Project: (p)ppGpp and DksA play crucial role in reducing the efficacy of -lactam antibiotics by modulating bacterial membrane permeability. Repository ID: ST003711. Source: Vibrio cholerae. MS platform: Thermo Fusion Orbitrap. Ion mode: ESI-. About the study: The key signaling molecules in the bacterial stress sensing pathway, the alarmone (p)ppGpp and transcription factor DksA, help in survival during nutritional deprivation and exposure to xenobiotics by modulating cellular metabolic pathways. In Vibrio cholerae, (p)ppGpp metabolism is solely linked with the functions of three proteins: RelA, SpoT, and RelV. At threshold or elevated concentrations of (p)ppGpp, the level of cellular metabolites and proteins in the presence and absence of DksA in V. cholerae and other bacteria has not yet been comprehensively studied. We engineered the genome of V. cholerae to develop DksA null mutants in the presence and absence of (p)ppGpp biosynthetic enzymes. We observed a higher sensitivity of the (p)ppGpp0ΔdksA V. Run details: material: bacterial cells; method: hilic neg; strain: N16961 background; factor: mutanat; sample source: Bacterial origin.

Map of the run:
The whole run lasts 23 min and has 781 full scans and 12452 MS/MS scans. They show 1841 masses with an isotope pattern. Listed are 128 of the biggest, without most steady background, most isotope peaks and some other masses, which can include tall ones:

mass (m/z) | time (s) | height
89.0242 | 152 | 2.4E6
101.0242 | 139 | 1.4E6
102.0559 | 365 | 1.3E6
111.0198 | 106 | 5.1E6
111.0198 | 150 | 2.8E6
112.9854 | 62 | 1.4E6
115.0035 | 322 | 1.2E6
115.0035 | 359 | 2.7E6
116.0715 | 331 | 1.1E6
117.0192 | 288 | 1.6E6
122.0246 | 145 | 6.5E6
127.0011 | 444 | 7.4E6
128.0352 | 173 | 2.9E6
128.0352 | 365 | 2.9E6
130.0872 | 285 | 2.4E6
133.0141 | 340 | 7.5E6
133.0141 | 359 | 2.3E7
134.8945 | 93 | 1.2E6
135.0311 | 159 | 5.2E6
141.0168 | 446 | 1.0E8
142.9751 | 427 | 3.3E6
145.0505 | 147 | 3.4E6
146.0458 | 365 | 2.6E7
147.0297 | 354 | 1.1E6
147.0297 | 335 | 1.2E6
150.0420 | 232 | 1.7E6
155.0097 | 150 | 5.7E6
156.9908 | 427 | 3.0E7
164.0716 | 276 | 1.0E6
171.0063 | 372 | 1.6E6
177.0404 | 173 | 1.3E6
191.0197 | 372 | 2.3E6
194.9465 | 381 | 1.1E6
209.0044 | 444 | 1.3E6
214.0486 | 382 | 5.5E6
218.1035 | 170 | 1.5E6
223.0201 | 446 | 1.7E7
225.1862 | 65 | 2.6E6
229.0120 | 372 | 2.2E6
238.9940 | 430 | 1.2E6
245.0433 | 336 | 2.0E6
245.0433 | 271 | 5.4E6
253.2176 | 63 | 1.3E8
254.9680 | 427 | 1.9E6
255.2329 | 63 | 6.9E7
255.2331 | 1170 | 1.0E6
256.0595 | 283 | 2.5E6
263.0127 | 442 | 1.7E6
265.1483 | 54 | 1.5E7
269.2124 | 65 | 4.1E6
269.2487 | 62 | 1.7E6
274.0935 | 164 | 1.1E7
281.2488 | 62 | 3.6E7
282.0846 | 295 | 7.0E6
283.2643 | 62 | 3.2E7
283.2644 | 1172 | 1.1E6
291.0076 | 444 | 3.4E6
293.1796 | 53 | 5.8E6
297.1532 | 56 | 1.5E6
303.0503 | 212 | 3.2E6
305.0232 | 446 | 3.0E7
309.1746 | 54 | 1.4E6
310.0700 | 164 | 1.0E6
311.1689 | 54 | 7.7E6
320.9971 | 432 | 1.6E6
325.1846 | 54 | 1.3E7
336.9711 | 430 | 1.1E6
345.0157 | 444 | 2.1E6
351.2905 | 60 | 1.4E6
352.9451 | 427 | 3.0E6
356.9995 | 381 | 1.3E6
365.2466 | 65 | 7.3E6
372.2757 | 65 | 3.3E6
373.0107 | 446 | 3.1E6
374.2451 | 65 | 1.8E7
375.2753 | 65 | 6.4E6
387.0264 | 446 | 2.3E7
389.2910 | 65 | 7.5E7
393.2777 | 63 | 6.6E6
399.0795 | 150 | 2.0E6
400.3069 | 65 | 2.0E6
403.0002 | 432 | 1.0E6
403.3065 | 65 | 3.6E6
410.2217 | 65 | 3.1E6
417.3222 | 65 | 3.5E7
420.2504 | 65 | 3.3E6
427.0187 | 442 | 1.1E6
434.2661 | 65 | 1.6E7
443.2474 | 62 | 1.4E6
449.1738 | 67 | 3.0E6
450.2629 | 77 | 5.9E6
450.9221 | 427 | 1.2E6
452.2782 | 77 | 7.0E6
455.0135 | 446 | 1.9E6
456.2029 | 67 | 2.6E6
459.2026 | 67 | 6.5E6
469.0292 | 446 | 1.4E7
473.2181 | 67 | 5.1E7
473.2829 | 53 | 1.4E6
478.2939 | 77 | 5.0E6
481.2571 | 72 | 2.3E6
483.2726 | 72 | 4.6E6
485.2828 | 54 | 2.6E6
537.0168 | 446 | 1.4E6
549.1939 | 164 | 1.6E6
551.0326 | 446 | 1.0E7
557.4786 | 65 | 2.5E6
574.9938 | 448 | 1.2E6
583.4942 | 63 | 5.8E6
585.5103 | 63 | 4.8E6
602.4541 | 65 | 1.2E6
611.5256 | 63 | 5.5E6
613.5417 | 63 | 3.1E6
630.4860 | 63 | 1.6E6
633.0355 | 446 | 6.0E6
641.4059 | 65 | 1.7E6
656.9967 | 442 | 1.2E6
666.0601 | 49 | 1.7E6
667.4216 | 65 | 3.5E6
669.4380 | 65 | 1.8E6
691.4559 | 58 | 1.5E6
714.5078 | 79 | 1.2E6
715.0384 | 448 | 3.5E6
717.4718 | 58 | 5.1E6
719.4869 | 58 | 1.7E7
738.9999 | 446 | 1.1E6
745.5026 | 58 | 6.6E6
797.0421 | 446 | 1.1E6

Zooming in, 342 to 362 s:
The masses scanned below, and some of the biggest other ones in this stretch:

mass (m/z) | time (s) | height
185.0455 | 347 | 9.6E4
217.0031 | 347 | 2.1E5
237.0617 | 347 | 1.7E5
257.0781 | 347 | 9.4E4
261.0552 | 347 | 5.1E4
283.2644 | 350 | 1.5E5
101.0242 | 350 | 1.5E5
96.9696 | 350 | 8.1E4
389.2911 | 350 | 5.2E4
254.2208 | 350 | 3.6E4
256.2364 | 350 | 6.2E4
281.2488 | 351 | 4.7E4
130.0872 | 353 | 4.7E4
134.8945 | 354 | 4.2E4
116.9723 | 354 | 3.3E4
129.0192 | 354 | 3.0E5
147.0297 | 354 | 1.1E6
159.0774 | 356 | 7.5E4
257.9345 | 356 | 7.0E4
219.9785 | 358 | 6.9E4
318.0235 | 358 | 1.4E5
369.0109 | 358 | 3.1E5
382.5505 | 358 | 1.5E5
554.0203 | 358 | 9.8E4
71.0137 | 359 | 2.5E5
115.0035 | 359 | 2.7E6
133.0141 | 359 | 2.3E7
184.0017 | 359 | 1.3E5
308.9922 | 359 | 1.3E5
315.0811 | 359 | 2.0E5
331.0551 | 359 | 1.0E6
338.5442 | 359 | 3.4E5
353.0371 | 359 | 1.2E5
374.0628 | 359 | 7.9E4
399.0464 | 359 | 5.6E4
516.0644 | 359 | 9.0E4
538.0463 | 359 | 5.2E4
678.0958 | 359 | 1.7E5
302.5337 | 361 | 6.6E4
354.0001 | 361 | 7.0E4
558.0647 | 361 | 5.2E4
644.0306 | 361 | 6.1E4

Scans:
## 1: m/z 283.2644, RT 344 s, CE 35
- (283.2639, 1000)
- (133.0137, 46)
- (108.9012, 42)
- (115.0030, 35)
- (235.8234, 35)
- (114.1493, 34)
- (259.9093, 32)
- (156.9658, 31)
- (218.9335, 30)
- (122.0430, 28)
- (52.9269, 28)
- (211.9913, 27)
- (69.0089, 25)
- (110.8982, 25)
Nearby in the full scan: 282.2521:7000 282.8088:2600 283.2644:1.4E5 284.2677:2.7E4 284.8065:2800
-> Best ion formula, uncertain: C18H35O2-.

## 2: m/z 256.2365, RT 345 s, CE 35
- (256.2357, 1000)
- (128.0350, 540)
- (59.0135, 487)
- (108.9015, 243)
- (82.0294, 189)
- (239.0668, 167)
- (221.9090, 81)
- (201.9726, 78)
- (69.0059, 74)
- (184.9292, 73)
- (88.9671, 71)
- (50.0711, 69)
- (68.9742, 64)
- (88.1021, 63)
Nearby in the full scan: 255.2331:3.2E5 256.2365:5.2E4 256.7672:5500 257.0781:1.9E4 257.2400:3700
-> Ion formula C16H31O2-; adduct and structure open. The selected precursor is its M+1 isotope peak.

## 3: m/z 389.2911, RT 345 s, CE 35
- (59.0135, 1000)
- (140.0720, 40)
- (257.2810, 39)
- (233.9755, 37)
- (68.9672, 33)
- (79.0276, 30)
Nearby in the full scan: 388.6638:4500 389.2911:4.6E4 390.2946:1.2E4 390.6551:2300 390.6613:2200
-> Best ion formula, uncertain: C21H41O6-.
Peak formulas, by exact mass: 59.0135 = C2H3O2-

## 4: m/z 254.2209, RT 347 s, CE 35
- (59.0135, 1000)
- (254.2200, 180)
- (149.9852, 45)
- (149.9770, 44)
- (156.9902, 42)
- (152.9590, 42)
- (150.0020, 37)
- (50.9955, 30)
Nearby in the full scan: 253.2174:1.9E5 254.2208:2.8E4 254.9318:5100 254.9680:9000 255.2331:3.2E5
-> Best ion formula, uncertain: C16H29O2-. The selected precursor is its M+1 isotope peak.

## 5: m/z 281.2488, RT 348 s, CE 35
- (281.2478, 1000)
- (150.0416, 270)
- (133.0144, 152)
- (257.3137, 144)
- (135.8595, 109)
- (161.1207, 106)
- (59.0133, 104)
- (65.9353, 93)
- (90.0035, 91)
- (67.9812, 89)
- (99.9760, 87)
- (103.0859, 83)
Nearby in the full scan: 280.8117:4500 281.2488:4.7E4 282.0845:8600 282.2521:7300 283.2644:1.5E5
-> Best ion formula, uncertain: C18H33O2-.

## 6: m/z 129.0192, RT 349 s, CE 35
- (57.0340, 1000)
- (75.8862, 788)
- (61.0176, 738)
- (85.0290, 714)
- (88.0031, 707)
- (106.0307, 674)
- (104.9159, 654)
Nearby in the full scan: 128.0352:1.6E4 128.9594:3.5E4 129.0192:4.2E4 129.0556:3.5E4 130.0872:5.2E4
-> Ion C5H5O4-, likely [M-H]- of C5H6O4; structure open. Some main peaks are unassigned, so the spectrum may be mixed. The spectrum may be mixed.

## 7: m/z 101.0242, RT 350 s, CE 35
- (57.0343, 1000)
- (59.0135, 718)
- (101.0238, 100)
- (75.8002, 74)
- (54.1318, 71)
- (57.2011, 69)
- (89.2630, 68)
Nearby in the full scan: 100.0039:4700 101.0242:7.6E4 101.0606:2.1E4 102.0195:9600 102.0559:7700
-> Ion formula C4H5O3-; adduct and structure open.
Peak formulas, by exact mass: 101.0238 = precursor; 59.0135 = C2H3O2- loss of C2H2O; 57.0343 = C3H5O- loss of CO2

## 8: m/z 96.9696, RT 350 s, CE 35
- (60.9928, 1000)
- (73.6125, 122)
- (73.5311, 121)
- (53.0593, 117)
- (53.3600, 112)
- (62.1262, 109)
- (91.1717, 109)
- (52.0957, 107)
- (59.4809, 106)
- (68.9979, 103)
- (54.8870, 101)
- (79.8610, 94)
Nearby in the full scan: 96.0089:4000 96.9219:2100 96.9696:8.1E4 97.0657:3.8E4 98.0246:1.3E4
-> Best ion formula, uncertain: CH2ClO3-. Some main peaks are unassigned, so the spectrum may be mixed.

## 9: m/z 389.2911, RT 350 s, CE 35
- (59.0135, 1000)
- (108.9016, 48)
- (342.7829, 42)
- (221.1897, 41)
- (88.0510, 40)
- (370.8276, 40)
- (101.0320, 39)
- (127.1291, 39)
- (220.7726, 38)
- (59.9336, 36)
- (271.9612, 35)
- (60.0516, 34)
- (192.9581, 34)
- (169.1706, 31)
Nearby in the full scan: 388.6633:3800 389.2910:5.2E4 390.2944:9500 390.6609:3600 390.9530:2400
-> Best ion formula, uncertain: C21H41O6-.
Peak formulas, by exact mass: 59.0135 = C2H3O2-

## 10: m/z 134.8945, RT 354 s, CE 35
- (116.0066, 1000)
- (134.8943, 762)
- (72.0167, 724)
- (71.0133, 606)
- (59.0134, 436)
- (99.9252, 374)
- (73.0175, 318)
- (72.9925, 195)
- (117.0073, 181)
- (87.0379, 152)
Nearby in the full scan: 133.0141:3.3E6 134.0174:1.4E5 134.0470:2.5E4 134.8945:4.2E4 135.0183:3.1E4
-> Formula: undetermined. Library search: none. The spectrum may be mixed.

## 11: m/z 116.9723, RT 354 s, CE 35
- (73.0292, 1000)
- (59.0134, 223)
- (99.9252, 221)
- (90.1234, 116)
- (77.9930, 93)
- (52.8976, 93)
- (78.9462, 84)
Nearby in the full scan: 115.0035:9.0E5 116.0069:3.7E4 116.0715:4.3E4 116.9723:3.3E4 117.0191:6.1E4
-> Formula: undetermined. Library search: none. The spectrum may be mixed.

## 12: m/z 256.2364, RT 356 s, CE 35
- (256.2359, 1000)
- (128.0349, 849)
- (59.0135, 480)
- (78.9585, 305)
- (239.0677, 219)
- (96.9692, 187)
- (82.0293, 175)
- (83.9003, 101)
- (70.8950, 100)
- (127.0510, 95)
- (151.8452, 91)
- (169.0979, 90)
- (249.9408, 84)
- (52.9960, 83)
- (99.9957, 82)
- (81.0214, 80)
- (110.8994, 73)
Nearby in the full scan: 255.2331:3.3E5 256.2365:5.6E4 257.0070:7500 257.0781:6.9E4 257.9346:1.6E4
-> Ion formula C16H31O2-; adduct and structure open. The selected precursor is its M+1 isotope peak.

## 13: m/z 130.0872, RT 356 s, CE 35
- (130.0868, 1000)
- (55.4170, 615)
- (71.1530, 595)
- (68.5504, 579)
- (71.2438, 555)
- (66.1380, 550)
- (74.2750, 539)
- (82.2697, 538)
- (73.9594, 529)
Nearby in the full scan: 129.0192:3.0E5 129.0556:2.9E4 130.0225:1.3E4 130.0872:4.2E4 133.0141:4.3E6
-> Ion formula C6H12NO2-; adduct and structure open. This scan alone may not settle the call. Some main peaks are unassigned, so the spectrum may be mixed.

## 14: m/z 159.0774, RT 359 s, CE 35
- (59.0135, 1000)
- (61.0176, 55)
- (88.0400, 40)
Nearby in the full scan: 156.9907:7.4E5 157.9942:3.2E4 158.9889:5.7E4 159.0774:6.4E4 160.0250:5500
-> Ion formula C6H11N2O3-; adduct and structure open.
Peak formulas, by exact mass: 88.0400 = C3H6NO2- loss of C3H5NO; 59.0135 = C2H3O2- loss of C4H8N2O

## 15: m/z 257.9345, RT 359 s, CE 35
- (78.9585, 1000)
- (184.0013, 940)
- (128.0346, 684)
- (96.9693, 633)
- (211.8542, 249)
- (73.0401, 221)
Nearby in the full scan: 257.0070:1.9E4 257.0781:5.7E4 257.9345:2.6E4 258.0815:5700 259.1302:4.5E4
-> Formula: undetermined. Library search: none.

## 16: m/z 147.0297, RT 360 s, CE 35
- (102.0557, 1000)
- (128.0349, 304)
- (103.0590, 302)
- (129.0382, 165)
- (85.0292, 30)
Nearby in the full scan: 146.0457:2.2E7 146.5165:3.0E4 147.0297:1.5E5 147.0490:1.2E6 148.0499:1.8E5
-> Ion formula C5H7O5-; adduct and structure open. Some main peaks are unassigned, so the spectrum may be mixed. The spectrum may be mixed.

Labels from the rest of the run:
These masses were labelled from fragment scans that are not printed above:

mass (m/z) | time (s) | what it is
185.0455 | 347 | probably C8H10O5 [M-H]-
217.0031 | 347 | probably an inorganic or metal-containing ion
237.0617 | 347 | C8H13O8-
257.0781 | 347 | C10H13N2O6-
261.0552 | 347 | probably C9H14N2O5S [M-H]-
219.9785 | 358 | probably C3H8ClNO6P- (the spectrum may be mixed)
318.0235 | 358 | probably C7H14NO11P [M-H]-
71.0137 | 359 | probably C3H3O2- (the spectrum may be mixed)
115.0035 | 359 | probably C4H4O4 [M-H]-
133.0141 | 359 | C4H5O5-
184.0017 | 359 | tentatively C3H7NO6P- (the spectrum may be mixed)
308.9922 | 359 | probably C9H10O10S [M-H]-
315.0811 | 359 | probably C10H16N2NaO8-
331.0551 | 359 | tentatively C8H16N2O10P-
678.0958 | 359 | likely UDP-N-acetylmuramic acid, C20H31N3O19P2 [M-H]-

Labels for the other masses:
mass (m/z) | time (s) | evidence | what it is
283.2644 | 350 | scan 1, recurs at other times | tentatively C18H35O2- (perhaps background, or a peak's tail)
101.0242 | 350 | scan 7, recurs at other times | C4H5O3- (perhaps background, or a peak's tail)
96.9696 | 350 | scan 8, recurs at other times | tentatively CH2ClO3- (the spectrum may be mixed) (perhaps background, or a peak's tail)
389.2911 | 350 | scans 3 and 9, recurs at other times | tentatively C21H41O6- (perhaps background, or a peak's tail)
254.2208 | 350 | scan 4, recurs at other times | perhaps an isotope peak of C16H29O2- (perhaps background, or a peak's tail)
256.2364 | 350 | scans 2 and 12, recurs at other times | perhaps an isotope peak of C16H31O2- (perhaps background, or a peak's tail)
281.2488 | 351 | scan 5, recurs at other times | tentatively C18H33O2- (perhaps background, or a peak's tail)
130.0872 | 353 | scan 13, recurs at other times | probably C6H12NO2- (the spectrum may be mixed) (perhaps background, or a peak's tail)
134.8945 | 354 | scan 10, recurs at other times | no label (perhaps background, or a peak's tail)
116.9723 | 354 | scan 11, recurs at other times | no label (perhaps background, or a peak's tail)
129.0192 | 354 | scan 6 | probably C5H6O4 [M-H]- (the spectrum may be mixed)
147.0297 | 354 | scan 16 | probably C5H7O5- (the spectrum may be mixed)
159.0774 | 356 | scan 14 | C6H11N2O3-
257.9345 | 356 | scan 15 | no label
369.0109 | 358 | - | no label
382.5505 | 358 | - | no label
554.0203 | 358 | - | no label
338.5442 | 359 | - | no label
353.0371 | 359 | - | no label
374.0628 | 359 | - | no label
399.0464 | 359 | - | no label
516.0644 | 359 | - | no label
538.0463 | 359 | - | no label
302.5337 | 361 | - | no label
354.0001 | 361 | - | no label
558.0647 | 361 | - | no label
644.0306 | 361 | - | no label